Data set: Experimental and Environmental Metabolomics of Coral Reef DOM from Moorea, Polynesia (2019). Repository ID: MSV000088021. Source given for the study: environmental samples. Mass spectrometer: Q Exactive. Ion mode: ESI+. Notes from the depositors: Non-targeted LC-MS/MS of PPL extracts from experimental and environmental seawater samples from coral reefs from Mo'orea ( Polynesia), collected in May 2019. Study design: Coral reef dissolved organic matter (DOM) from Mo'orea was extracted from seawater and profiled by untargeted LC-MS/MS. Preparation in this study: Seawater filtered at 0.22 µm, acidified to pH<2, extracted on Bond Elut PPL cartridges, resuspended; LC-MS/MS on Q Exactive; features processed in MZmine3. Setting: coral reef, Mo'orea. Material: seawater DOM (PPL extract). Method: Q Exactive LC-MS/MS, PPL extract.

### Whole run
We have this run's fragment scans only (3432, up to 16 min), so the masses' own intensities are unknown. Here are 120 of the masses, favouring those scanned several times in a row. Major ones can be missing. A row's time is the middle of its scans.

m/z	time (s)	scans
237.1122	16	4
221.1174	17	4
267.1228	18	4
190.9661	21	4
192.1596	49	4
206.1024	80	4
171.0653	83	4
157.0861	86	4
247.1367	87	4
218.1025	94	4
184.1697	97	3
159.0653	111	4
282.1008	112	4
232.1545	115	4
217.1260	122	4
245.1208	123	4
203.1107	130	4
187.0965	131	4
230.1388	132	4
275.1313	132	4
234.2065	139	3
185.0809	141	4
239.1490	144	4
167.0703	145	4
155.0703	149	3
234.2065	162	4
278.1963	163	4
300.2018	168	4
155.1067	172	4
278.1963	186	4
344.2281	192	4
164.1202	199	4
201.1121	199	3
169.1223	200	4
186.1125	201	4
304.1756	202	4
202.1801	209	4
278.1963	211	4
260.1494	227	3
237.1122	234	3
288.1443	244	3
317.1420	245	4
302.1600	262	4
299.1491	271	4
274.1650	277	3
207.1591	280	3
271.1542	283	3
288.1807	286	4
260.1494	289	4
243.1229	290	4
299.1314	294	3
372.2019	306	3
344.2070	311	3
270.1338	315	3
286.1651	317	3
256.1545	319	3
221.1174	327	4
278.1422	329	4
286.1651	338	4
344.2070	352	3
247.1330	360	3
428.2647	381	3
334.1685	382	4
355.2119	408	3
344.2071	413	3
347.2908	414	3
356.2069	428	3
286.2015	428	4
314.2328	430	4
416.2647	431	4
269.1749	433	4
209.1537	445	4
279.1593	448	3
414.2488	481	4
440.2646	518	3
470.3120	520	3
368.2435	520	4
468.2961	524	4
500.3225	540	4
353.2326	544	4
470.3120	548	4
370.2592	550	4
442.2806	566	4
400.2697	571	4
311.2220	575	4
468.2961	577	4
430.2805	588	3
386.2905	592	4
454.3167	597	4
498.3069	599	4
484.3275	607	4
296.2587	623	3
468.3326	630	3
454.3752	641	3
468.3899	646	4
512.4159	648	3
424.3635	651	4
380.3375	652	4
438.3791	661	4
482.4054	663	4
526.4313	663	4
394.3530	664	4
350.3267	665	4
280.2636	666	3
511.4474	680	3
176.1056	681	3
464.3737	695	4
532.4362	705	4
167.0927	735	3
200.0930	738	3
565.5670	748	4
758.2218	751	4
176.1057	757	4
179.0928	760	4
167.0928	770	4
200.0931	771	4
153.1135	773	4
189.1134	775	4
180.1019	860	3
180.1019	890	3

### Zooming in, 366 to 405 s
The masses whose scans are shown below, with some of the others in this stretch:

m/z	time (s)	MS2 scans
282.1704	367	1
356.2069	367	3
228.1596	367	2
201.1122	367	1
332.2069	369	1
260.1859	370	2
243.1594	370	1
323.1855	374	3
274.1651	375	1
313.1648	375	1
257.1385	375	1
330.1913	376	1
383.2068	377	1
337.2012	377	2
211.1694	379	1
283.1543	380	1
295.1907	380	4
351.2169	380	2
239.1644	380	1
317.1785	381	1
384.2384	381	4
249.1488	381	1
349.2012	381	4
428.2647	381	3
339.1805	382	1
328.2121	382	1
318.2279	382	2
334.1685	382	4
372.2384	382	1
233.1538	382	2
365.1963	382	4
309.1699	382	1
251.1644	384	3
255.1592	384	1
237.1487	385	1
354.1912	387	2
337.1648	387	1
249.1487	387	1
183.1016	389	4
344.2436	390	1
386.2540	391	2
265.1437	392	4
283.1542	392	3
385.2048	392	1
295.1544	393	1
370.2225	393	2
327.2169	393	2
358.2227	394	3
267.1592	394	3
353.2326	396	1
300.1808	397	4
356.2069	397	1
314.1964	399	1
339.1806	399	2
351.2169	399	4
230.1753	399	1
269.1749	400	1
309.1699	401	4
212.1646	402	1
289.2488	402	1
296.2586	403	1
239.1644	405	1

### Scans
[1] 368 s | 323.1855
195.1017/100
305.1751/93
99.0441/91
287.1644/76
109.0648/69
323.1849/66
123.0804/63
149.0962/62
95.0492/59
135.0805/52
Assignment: Composition C18H27O5+; not identified further. Estimated probability 0.98.
Peak assignments: m/z 95.0492 C6H7O+; m/z 99.0441 C5H7O2+; m/z 109.0648 C7H9O+; m/z 195.1017 C11H15O3+ (C7H12O2 lost); m/z 287.1644 C18H23O3+ (2 H2O lost); m/z 305.1751 C18H25O4+ (H2O lost); m/z 323.1849 C18H27O5+ precursor

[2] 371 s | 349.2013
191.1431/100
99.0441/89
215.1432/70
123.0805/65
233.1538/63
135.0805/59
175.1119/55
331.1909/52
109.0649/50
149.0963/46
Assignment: Composition C20H29O5+; not identified further. Estimated probability 1.00.
Peak assignments: m/z 99.0441 C5H7O2+; m/z 109.0649 C7H9O+; m/z 175.1119 C12H15O+ (C8H14O4 lost); m/z 191.1431 C13H19O+ (C7H10O4 lost); m/z 215.1432 C15H19O+ (C5H10O4 lost); m/z 233.1538 C15H21O2+ (C5H8O3 lost); m/z 331.1909 C20H27O4+ (H2O lost)

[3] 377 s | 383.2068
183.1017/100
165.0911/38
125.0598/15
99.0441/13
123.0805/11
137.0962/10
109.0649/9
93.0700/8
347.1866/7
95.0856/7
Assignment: Ion formula probably C20H31O7+. Estimated probability 0.79.
Peak assignments: m/z 93.0700 C7H9+; m/z 95.0856 C7H11+; m/z 99.0441 C5H7O2+; m/z 109.0649 C7H9O+; m/z 183.1017 C10H15O3+; m/z 347.1866 C20H27O5+ (2 H2O lost)

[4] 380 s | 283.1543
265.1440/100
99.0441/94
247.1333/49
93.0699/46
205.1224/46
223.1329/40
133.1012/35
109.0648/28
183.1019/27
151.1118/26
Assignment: Composition C15H23O5+; not identified further. Estimated probability 1.00.
Peak assignments: m/z 93.0699 C7H9+ (C8H14O5 lost); m/z 99.0441 C5H7O2+ (C10H16O3 lost); m/z 109.0648 C7H9O+ (C8H14O4 lost); m/z 151.1118 C10H15O+ (C5H8O4 lost); m/z 183.1019 C10H15O3+ (C5H8O2 lost); m/z 205.1224 C13H17O2+ (C2H6O3 lost); m/z 223.1329 C13H19O3+ (C2H4O2 lost); m/z 247.1333 C15H19O3+ (2 H2O lost); m/z 265.1440 C15H21O4+ (H2O lost)

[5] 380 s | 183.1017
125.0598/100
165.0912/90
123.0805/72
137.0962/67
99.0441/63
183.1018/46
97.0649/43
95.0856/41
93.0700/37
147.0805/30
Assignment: Composition C10H15O3+; not identified further. Estimated probability 1.00.
Peak assignments: m/z 93.0700 C7H9+ (C3H6O3 lost); m/z 95.0856 C7H11+ (C3H4O3 lost); m/z 97.0649 C6H9O+ (C4H6O2 lost); m/z 99.0441 C5H7O2+ (C5H8O lost); m/z 147.0805 C10H11O+ (2 H2O lost); m/z 183.1018 C10H15O3+ precursor

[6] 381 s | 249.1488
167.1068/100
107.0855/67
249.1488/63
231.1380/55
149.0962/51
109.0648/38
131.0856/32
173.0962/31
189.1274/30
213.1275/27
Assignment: Composition C15H21O3+; not identified further. Estimated probability 1.00.
Peak assignments: m/z 107.0855 C8H11+ (C7H10O3 lost); m/z 109.0648 C7H9O+ (C8H12O2 lost); m/z 131.0856 C10H11+ (C5H10O3 lost); m/z 173.0962 C12H13O+ (C3H8O2 lost); m/z 189.1274 C13H17O+ (C2H4O2 lost); m/z 213.1275 C15H17O+ (2 H2O lost); m/z 231.1380 C15H19O2+ (H2O lost); m/z 249.1488 C15H21O3+ precursor

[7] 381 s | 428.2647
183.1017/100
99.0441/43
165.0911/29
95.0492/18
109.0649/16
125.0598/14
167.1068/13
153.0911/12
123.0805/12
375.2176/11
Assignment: C22H38NO7+; most likely C22H34O7 as [M+NH4]+. No structure assigned. Estimated probability 0.97.
Peak assignments: m/z 95.0492 C6H7O+; m/z 99.0441 C5H7O2+; m/z 109.0649 C7H9O+; m/z 183.1017 C10H15O3+; m/z 375.2176 C22H31O5+ (2 H2O + NH3 lost)

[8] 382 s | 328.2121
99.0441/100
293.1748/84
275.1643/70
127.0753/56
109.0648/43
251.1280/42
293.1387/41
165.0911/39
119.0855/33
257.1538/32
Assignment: Composition C17H30NO5+; not identified further. Estimated probability 1.00.
Peak assignments: m/z 99.0441 C5H7O2+; m/z 109.0648 C7H9O+; m/z 119.0855 C9H11+; m/z 251.1280 C14H19O4+; m/z 257.1538 C17H21O2+; m/z 275.1643 C17H23O3+ (2 H2O + NH3 lost); m/z 293.1748 C17H25O4+ (H2O + NH3 lost)

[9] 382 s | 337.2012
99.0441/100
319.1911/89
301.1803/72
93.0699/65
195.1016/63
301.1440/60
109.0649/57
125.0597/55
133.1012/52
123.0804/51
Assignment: Composition C19H29O5+; not identified further. Estimated probability 1.00.
Peak assignments: m/z 93.0699 C7H9+; m/z 99.0441 C5H7O2+; m/z 109.0649 C7H9O+; m/z 195.1016 C11H15O3+ (C8H14O2 lost); m/z 301.1803 C19H25O3+ (2 H2O lost); m/z 319.1911 C19H27O4+ (H2O lost)

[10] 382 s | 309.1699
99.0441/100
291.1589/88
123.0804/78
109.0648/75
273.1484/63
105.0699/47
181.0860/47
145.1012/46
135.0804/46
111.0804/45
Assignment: Composition C17H25O5+; not identified further. Estimated probability 1.00.
Peak assignments: m/z 99.0441 C5H7O2+; m/z 105.0699 C8H9+; m/z 109.0648 C7H9O+; m/z 111.0804 C7H11O+ (C10H14O4 lost); m/z 181.0860 C10H13O3+ (C7H12O2 lost); m/z 273.1484 C17H21O3+ (2 H2O lost); m/z 291.1589 C17H23O4+ (H2O lost)

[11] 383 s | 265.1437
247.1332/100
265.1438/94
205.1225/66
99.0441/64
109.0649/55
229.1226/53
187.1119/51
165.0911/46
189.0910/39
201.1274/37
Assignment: Composition C15H21O4+; not identified further. Estimated probability 1.00.
Peak assignments: m/z 99.0441 C5H7O2+ (C10H14O2 lost); m/z 109.0649 C7H9O+ (C8H12O3 lost); m/z 187.1119 C13H15O+ (C2H6O3 lost); m/z 189.0910 C12H13O2+ (C3H8O2 lost); m/z 201.1274 C14H17O+ (CH2O2 + H2O lost); m/z 205.1225 C13H17O2+ (C2H4O2 lost); m/z 229.1226 C15H17O2+ (2 H2O lost); m/z 247.1332 C15H19O3+ (H2O lost); m/z 265.1438 C15H21O4+ precursor

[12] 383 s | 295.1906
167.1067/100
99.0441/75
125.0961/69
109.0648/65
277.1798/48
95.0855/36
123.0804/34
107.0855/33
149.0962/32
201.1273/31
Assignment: C17H27O4+; most likely C17H26O4 as [M+H]+. No structure assigned. Estimated probability 0.84.
Peak assignments: m/z 95.0855 C7H11+; m/z 99.0441 C5H7O2+ (C12H20O2 lost); m/z 107.0855 C8H11+ (C9H16O4 lost); m/z 109.0648 C7H9O+ (C10H18O3 lost); m/z 201.1273 C14H17O+; m/z 277.1798 C17H25O3+ (H2O lost)

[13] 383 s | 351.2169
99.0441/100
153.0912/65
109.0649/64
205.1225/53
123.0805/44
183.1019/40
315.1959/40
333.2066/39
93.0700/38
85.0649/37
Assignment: Composition C20H31O5+; not identified further. Estimated probability 1.00.
Peak assignments: m/z 85.0649 C5H9O+; m/z 93.0700 C7H9+; m/z 99.0441 C5H7O2+; m/z 109.0649 C7H9O+; m/z 183.1019 C10H15O3+ (C10H16O2 lost); m/z 205.1225 C13H17O2+ (C7H14O3 lost); m/z 315.1959 C20H27O3+ (2 H2O lost); m/z 333.2066 C20H29O4+ (H2O lost)

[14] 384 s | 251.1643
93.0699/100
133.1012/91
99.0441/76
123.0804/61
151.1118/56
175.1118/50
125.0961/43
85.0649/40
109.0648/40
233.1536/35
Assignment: Composition C15H23O3+; not identified further. Estimated probability 1.00.
Peak assignments: m/z 85.0649 C5H9O+ (C10H14O2 lost); m/z 93.0699 C7H9+ (C8H14O3 lost); m/z 99.0441 C5H7O2+ (C10H16O lost); m/z 109.0648 C7H9O+ (C8H14O2 lost); m/z 151.1118 C10H15O+ (C5H8O2 lost); m/z 175.1118 C12H15O+ (C3H8O2 lost); m/z 233.1536 C15H21O2+ (H2O lost)

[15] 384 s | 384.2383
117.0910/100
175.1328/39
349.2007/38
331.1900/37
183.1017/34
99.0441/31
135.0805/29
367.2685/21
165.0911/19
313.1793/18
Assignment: C20H34NO6+; most likely C20H30O6 as [M+NH4]+. No structure assigned. Estimated probability 0.85.
Peak assignments: m/z 99.0441 C5H7O2+; m/z 117.0910 C6H13O2+; m/z 175.1328 C9H19O3+; m/z 183.1017 C10H15O3+; m/z 313.1793 C20H25O3+; m/z 331.1900 C20H27O4+ (2 H2O + NH3 lost); m/z 349.2007 C20H29O5+ (H2O + NH3 lost)

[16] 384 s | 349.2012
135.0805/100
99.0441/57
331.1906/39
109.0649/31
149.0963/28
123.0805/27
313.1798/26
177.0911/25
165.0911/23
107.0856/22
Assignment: Composition C20H29O5+; not identified further. Estimated probability 0.99.
Peak assignments: m/z 99.0441 C5H7O2+; m/z 107.0856 C8H11+; m/z 109.0649 C7H9O+; m/z 177.0911 C11H13O2+ (C9H16O3 lost); m/z 313.1798 C20H25O3+ (2 H2O lost); m/z 331.1906 C20H27O4+ (H2O lost)

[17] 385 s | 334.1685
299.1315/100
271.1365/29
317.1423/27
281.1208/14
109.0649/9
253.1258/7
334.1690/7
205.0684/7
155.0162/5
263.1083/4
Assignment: C15H28NO5S+; most likely C15H24O5S as [M+NH4]+. No structure assigned. Estimated probability 0.97.
Peak assignments: m/z 109.0649 C7H9O+; m/z 155.0162 C7H7O2S+; m/z 205.0684 C12H13OS+; m/z 253.1258 C14H21O2S+; m/z 271.1365 C14H23O3S+ (CH5NO2 lost); m/z 281.1208 C15H21O3S+ (2 H2O + NH3 lost); m/z 299.1315 C15H23O4S+ (H2O + NH3 lost); m/z 317.1423 C15H25O5S+ (NH3 lost); m/z 334.1690 C15H28NO5S+ precursor

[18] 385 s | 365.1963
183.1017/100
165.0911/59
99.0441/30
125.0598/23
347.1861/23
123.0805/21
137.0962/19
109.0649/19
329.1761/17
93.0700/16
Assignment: Composition C20H29O6+; not identified further. Estimated probability 0.99.
Peak assignments: m/z 93.0700 C7H9+; m/z 99.0441 C5H7O2+; m/z 109.0649 C7H9O+; m/z 183.1017 C10H15O3+ (C10H14O3 lost); m/z 347.1861 C20H27O5+ (H2O lost)

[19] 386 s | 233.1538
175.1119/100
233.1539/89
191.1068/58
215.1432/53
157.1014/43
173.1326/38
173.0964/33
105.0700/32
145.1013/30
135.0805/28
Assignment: Composition C15H21O2+; not identified further. Estimated probability 1.00.
Peak assignments: m/z 105.0700 C8H9+ (C7H12O2 lost); m/z 157.1014 C12H13+ (C3H8O2 lost); m/z 173.0964 C12H13O+ (C3H8O lost); m/z 173.1326 C13H17+ (C2H4O2 lost); m/z 175.1119 C12H15O+ (C3H6O lost); m/z 191.1068 C12H15O2+ (C3H6 lost); m/z 215.1432 C15H19O+ (H2O lost); m/z 233.1539 C15H21O2+ precursor

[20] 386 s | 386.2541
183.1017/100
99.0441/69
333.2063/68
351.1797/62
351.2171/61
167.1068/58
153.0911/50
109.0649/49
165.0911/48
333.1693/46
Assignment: C20H36NO6+; most likely C20H32O6 as [M+NH4]+. No structure assigned. Estimated probability 0.97.
Peak assignments: m/z 99.0441 C5H7O2+; m/z 109.0649 C7H9O+; m/z 183.1017 C10H15O3+; m/z 333.2063 C20H29O4+ (2 H2O + NH3 lost); m/z 351.2171 C20H31O5+ (H2O + NH3 lost)

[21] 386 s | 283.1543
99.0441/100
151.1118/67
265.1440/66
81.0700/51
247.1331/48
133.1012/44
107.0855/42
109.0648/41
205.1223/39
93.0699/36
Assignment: Composition C15H23O5+; not identified further. Estimated probability 1.00.
Peak assignments: m/z 81.0700 C6H9+; m/z 93.0699 C7H9+ (C8H14O5 lost); m/z 99.0441 C5H7O2+ (C10H16O3 lost); m/z 107.0855 C8H11+ (C7H12O5 lost); m/z 109.0648 C7H9O+ (C8H14O4 lost); m/z 151.1118 C10H15O+ (C5H8O4 lost); m/z 205.1223 C13H17O2+ (C2H6O3 lost); m/z 247.1331 C15H19O3+ (2 H2O lost); m/z 265.1440 C15H21O4+ (H2O lost)

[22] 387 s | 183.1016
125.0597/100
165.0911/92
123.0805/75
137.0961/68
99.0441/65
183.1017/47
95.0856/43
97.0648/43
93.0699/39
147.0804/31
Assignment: Composition C10H15O3+; not identified further. Estimated probability 1.00.
Peak assignments: m/z 93.0699 C7H9+ (C3H6O3 lost); m/z 95.0856 C7H11+ (C3H4O3 lost); m/z 97.0648 C6H9O+ (C4H6O2 lost); m/z 99.0441 C5H7O2+ (C5H8O lost); m/z 147.0804 C10H11O+ (2 H2O lost); m/z 183.1017 C10H15O3+ precursor

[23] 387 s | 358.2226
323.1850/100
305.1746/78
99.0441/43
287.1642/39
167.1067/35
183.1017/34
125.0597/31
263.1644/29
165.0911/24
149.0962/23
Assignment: C18H32NO6+; most likely C18H28O6 as [M+NH4]+. No structure assigned. Estimated probability 0.99.
Peak assignments: m/z 99.0441 C5H7O2+; m/z 183.1017 C10H15O3+ (C8H17NO3 lost); m/z 263.1644 C16H23O3+; m/z 287.1642 C18H23O3+; m/z 305.1746 C18H25O4+ (2 H2O + NH3 lost); m/z 323.1850 C18H27O5+ (H2O + NH3 lost)

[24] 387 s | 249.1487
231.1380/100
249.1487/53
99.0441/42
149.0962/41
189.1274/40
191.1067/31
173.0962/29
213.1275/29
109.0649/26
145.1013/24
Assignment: Composition C15H21O3+; not identified further. Estimated probability 1.00. Class: Prenol lipids.
Peak assignments: m/z 99.0441 C5H7O2+ (C10H14O lost); m/z 109.0649 C7H9O+ (C8H12O2 lost); m/z 173.0962 C12H13O+ (C3H8O2 lost); m/z 189.1274 C13H17O+ (C2H4O2 lost); m/z 191.1067 C12H15O2+ (C3H6O lost); m/z 213.1275 C15H17O+ (2 H2O lost); m/z 231.1380 C15H19O2+ (H2O lost); m/z 249.1487 C15H21O3+ precursor

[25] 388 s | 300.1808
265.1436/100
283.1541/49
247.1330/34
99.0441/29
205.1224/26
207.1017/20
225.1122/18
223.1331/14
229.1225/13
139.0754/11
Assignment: C15H26NO5+; most likely C15H22O5 as [M+NH4]+. No structure assigned. Estimated probability 0.99.
Peak assignments: m/z 99.0441 C5H7O2+; m/z 205.1224 C13H17O2+; m/z 207.1017 C12H15O3+; m/z 223.1331 C13H19O3+ (C2H7NO2 lost); m/z 225.1122 C12H17O4+ (C3H9NO lost); m/z 229.1225 C15H17O2+; m/z 247.1330 C15H19O3+ (2 H2O + NH3 lost); m/z 265.1436 C15H21O4+ (H2O + NH3 lost); m/z 283.1541 C15H23O5+ (NH3 lost)

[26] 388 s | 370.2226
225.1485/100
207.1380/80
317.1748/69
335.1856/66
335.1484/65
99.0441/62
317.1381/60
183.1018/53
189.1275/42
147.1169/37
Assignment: C19H32NO6+; most likely C19H28O6 as [M+NH4]+. No structure assigned. Estimated probability 0.96.
Peak assignments: m/z 99.0441 C5H7O2+; m/z 147.1169 C11H15+; m/z 183.1018 C10H15O3+ (C9H17NO3 lost); m/z 189.1275 C13H17O+ (C6H15NO5 lost); m/z 207.1380 C13H19O2+ (C6H13NO4 lost); m/z 225.1485 C13H21O3+ (C6H11NO3 lost); m/z 317.1748 C19H25O4+ (2 H2O + NH3 lost); m/z 335.1856 C19H27O5+ (H2O + NH3 lost)

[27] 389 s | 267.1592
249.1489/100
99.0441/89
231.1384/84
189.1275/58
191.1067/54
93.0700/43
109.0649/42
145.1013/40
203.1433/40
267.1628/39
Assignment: Composition C15H23O4+; not identified further. Estimated probability 1.00.
Peak assignments: m/z 93.0700 C7H9+ (C8H14O4 lost); m/z 99.0441 C5H7O2+ (C10H16O2 lost); m/z 109.0649 C7H9O+ (C8H14O3 lost); m/z 189.1275 C13H17O+ (C2H6O3 lost); m/z 191.1067 C12H15O2+ (C3H8O2 lost); m/z 203.1433 C14H19O+ (CH2O2 + H2O lost); m/z 231.1384 C15H19O2+ (2 H2O lost); m/z 249.1489 C15H21O3+ (H2O lost)

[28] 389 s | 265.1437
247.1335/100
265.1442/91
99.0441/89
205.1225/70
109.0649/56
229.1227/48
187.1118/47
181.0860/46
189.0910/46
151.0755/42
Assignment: Composition C15H21O4+; not identified further. Estimated probability 1.00.
Peak assignments: m/z 99.0441 C5H7O2+ (C10H14O2 lost); m/z 109.0649 C7H9O+ (C8H12O3 lost); m/z 151.0755 C9H11O2+ (C6H10O2 lost); m/z 181.0860 C10H13O3+ (C5H8O lost); m/z 187.1118 C13H15O+ (C2H6O3 lost); m/z 189.0910 C12H13O2+ (C3H8O2 lost); m/z 205.1225 C13H17O2+ (C2H4O2 lost); m/z 229.1227 C15H17O2+ (2 H2O lost); m/z 247.1335 C15H19O3+ (H2O lost); m/z 265.1442 C15H21O4+ precursor

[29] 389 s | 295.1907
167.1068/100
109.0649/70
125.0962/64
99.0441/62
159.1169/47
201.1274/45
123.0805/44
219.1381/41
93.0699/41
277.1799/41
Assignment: C17H27O4+; most likely C17H26O4 as [M+H]+. No structure assigned. Estimated probability 0.84.
Peak assignments: m/z 93.0699 C7H9+; m/z 99.0441 C5H7O2+ (C12H20O2 lost); m/z 109.0649 C7H9O+ (C10H18O3 lost); m/z 159.1169 C12H15+ (C5H12O4 lost); m/z 201.1274 C14H17O+; m/z 219.1381 C14H19O2+ (C3H8O2 lost); m/z 277.1799 C17H25O3+ (H2O lost)

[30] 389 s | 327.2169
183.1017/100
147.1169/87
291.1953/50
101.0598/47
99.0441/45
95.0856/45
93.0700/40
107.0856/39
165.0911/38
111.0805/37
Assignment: Composition C18H31O5+; not identified further. Estimated probability 1.00.
Peak assignments: m/z 93.0700 C7H9+; m/z 95.0856 C7H11+; m/z 99.0441 C5H7O2+; m/z 101.0598 C5H9O2+; m/z 107.0856 C8H11+; m/z 111.0805 C7H11O+; m/z 147.1169 C11H15+ (C7H16O5 lost); m/z 183.1017 C10H15O3+ (C8H16O2 lost); m/z 291.1953 C18H27O3+ (2 H2O lost)

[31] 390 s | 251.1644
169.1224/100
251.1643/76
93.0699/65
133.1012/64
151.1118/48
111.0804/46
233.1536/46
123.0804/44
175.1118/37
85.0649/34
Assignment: Composition C15H23O3+; not identified further. Estimated probability 1.00.
Peak assignments: m/z 85.0649 C5H9O+ (C10H14O2 lost); m/z 93.0699 C7H9+ (C8H14O3 lost); m/z 111.0804 C7H11O+ (C8H12O2 lost); m/z 151.1118 C10H15O+ (C5H8O2 lost); m/z 169.1224 C10H17O2+ (C5H6O lost); m/z 175.1118 C12H15O+ (C3H8O2 lost); m/z 233.1536 C15H21O2+ (H2O lost); m/z 251.1643 C15H23O3+ precursor

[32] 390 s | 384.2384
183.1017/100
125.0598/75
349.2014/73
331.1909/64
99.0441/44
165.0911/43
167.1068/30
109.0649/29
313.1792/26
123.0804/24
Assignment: C20H34NO6+; most likely C20H30O6 as [M+NH4]+. No structure assigned. Estimated probability 0.95.
Peak assignments: m/z 99.0441 C5H7O2+; m/z 109.0649 C7H9O+; m/z 183.1017 C10H15O3+; m/z 313.1792 C20H25O3+; m/z 331.1909 C20H27O4+ (2 H2O + NH3 lost); m/z 349.2014 C20H29O5+ (H2O + NH3 lost)

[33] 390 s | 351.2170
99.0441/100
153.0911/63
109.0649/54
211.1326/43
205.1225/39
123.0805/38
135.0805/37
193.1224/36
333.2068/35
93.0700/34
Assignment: Composition C20H31O5+; not identified further. Estimated probability 1.00.
Peak assignments: m/z 93.0700 C7H9+; m/z 99.0441 C5H7O2+; m/z 109.0649 C7H9O+; m/z 193.1224 C12H17O2+ (C8H14O3 lost); m/z 205.1225 C13H17O2+ (C7H14O3 lost); m/z 211.1326 C12H19O3+ (C8H12O2 lost); m/z 333.2068 C20H29O4+ (H2O lost)

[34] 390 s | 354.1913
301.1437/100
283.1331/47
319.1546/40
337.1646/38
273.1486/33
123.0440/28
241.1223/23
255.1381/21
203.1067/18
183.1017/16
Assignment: C18H28NO6+; most likely C18H24O6 as [M+NH4]+. No structure assigned. Estimated probability 1.00.
Peak assignments: m/z 123.0440 C7H7O2+; m/z 183.1017 C10H15O3+ (C8H13NO3 lost); m/z 203.1067 C13H15O2+ (C5H13NO4 lost); m/z 241.1223 C16H17O2+; m/z 255.1381 C17H19O2+; m/z 273.1486 C17H21O3+; m/z 283.1331 C18H19O3+; m/z 301.1437 C18H21O4+ (2 H2O + NH3 lost); m/z 319.1546 C18H23O5+ (H2O + NH3 lost); m/z 337.1646 C18H25O6+ (NH3 lost)

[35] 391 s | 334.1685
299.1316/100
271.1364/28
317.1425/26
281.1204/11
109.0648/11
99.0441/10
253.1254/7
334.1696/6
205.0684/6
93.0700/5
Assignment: C15H28NO5S+; most likely C15H24O5S as [M+NH4]+. No structure assigned. Estimated probability 0.97.
Peak assignments: m/z 93.0700 C7H9+; m/z 99.0441 C5H7O2+; m/z 109.0648 C7H9O+; m/z 205.0684 C12H13OS+; m/z 253.1254 C14H21O2S+; m/z 271.1364 C14H23O3S+ (CH5NO2 lost); m/z 281.1204 C15H21O3S+ (2 H2O + NH3 lost); m/z 299.1316 C15H23O4S+ (H2O + NH3 lost); m/z 317.1425 C15H25O5S+ (NH3 lost); m/z 334.1696 C15H28NO5S+ precursor

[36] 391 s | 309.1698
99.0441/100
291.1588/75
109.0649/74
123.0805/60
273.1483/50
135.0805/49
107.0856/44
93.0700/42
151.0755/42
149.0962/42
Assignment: Composition C17H25O5+; not identified further. Estimated probability 1.00.
Peak assignments: m/z 93.0700 C7H9+; m/z 99.0441 C5H7O2+; m/z 107.0856 C8H11+; m/z 109.0649 C7H9O+; m/z 151.0755 C9H11O2+ (C8H14O3 lost); m/z 273.1483 C17H21O3+ (2 H2O lost); m/z 291.1588 C17H23O4+ (H2O lost)

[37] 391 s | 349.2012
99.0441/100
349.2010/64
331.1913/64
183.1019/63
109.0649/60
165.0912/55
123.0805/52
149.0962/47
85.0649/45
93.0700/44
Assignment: Composition C20H29O5+; not identified further. Estimated probability 0.99.
Peak assignments: m/z 85.0649 C5H9O+; m/z 93.0700 C7H9+; m/z 99.0441 C5H7O2+; m/z 109.0649 C7H9O+; m/z 183.1019 C10H15O3+ (C10H14O2 lost); m/z 331.1913 C20H27O4+ (H2O lost); m/z 349.2010 C20H29O5+ precursor

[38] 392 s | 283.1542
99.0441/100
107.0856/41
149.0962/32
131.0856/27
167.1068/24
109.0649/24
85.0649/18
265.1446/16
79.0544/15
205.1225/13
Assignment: Composition C15H23O5+; not identified further. Estimated probability 1.00.
Peak assignments: m/z 79.0544 C6H7+; m/z 85.0649 C5H9O+ (C10H14O4 lost); m/z 99.0441 C5H7O2+ (C10H16O3 lost); m/z 107.0856 C8H11+ (C7H12O5 lost); m/z 109.0649 C7H9O+ (C8H14O4 lost); m/z 131.0856 C10H11+ (C5H12O5 lost); m/z 205.1225 C13H17O2+ (C2H6O3 lost); m/z 265.1446 C15H21O4+ (H2O lost)

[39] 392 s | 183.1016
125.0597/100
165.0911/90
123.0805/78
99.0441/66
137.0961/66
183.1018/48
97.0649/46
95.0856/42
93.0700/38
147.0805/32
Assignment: Composition C10H15O3+; not identified further. Estimated probability 1.00.
Peak assignments: m/z 93.0700 C7H9+ (C3H6O3 lost); m/z 95.0856 C7H11+ (C3H4O3 lost); m/z 97.0649 C6H9O+ (C4H6O2 lost); m/z 99.0441 C5H7O2+ (C5H8O lost); m/z 147.0805 C10H11O+ (2 H2O lost); m/z 183.1018 C10H15O3+ precursor

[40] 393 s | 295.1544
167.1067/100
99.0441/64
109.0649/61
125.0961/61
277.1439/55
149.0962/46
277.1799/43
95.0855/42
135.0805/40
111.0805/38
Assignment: Composition C16H23O5+; not identified further. Estimated probability 1.00.
Peak assignments: m/z 95.0855 C7H11+; m/z 99.0441 C5H7O2+ (C11H16O3 lost); m/z 109.0649 C7H9O+ (C9H14O4 lost); m/z 111.0805 C7H11O+ (C9H12O4 lost); m/z 277.1439 C16H21O4+ (H2O lost)

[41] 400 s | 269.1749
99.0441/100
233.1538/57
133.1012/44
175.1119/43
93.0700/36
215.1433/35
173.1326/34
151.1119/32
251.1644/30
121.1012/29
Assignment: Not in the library, but it fragments like 7-methylidene-10-oxo-4-propan-2-ylundec-5-enoic acid (C=C(C=CC(CCC(=O)O)C(C)C)CCC(C)=O) offset by +15.9949 = +O. Formula C15H24O4, [M+H]+. The formula is firmer than the structure.
Peak assignments: m/z 93.0700 C7H9+ (C8H16O4 lost); m/z 99.0441 C5H7O2+ (C10H18O2 lost); m/z 151.1119 C10H15O+ (C5H10O3 lost); m/z 173.1326 C13H17+; m/z 175.1119 C12H15O+; m/z 215.1433 C15H19O+ (3 H2O lost); m/z 233.1538 C15H21O2+ (2 H2O lost); m/z 251.1644 C15H23O3+ (H2O lost)

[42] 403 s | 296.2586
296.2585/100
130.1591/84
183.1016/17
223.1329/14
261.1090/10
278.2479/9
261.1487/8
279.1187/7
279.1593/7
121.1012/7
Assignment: C18H34NO2+; most likely C18H33NO2 as [M+H]+. No structure assigned. Estimated probability 0.85.
Peak assignments: m/z 130.1591 C8H20N+ (C10H14O2 lost); m/z 278.2479 C18H32NO+ (H2O lost); m/z 296.2585 C18H34NO2+ precursor

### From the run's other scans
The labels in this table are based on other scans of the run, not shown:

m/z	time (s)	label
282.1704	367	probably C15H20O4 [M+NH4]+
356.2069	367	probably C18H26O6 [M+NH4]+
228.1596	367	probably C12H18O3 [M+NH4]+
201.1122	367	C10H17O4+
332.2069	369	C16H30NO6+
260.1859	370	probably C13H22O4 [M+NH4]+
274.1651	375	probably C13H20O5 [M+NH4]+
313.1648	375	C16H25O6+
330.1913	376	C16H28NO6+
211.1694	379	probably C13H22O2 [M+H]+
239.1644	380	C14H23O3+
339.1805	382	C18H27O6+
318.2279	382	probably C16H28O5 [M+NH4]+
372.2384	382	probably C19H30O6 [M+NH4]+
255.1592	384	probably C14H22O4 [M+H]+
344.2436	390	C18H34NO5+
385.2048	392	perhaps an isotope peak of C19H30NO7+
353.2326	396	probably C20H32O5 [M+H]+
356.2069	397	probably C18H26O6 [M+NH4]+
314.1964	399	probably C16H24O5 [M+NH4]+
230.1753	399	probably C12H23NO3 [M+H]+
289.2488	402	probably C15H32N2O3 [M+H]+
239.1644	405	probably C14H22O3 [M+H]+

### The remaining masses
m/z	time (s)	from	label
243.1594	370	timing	probably [M+H]+ of the molecule that gives 260.1859 (C13H22O4)
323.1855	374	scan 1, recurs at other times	C18H27O5+ (perhaps background, or a peak's tail)
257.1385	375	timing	probably [M+H]+ of the molecule that gives 274.1651 (C13H20O5)
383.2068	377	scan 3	tentatively C20H31O7+
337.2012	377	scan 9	C19H29O5+
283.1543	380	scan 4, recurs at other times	C15H23O5+ (perhaps background, or a peak's tail)
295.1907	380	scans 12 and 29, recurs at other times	probably C17H26O4 [M+H]+ (perhaps background, or a peak's tail)
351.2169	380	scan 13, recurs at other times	C20H31O5+ (perhaps background, or a peak's tail)
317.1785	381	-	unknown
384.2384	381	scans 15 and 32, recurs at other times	probably C20H30O6 [M+NH4]+ (perhaps background, or a peak's tail)
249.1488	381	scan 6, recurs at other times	C15H21O3+ (perhaps background, or a peak's tail)
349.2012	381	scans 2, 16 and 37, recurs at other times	C20H29O5+ (perhaps background, or a peak's tail)
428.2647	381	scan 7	probably C22H34O7 [M+NH4]+
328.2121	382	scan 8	C17H30NO5+
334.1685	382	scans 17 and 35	probably C15H24O5S [M+NH4]+
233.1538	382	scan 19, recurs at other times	C15H21O2+ (perhaps background, or a peak's tail)
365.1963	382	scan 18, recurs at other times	C20H29O6+ (perhaps background, or a peak's tail)
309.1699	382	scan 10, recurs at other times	C17H25O5+ (perhaps background, or a peak's tail)
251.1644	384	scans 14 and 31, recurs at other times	C15H23O3+ (perhaps background, or a peak's tail)
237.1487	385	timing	probably [M+H-H2O]+ of the molecule that gives 255.1592 (C14H22O4)
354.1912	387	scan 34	probably C18H24O6 [M+NH4]+
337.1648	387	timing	probably [M+H]+ of the molecule that gives 354.1912 (C18H24O6)
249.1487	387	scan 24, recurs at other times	C15H21O3+ (perhaps background, or a peak's tail)
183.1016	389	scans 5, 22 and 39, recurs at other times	C10H15O3+ (perhaps background, or a peak's tail)
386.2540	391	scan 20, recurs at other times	probably C20H32O6 [M+NH4]+ (perhaps background, or a peak's tail)
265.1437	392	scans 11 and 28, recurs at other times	C15H21O4+ (perhaps background, or a peak's tail)
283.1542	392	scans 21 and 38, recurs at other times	C15H23O5+ (perhaps background, or a peak's tail)
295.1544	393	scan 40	C16H23O5+
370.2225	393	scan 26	probably C19H28O6 [M+NH4]+
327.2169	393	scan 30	C18H31O5+
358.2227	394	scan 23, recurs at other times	probably C18H28O6 [M+NH4]+ (perhaps background, or a peak's tail)
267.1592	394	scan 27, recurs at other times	C15H23O4+ (perhaps background, or a peak's tail)
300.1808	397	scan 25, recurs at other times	probably C15H22O5 [M+NH4]+ (perhaps background, or a peak's tail)
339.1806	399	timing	probably [M+H]+ of the molecule that gives 356.2069 (C18H26O6)
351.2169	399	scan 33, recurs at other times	C20H31O5+ (perhaps background, or a peak's tail)
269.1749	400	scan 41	probably C15H24O4 [M+H]+
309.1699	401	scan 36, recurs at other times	C17H25O5+ (perhaps background, or a peak's tail)
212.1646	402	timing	probably [M+H-H2O]+ of the molecule that gives 230.1753 (C12H23NO3)
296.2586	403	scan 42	probably C18H33NO2 [M+H]+

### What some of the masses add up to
- At 370 s, 2 masses probably come from one molecule, C13H22O4: 260.1859 [M+NH4]+ and 243.1594 [M+H]+.
- At 375 s, 2 masses probably come from one molecule, C13H20O5: 274.1651 [M+NH4]+ and 257.1385 [M+H]+.
- At 384 s, 2 masses probably come from one molecule, C14H22O4: 255.1592 [M+H]+ and 237.1487 [M+H-H2O]+.
- At 387 s, 2 masses probably come from one molecule, C18H24O6: 354.1912 [M+NH4]+ and 337.1648 [M+H]+.
- At 397 s, 2 masses probably come from one molecule, C18H26O6: 356.2069 [M+NH4]+ and 339.1806 [M+H]+.
- At 399 s, 2 masses probably come from one molecule, C12H23NO3: 230.1753 [M+H]+ and 212.1646 [M+H-H2O]+.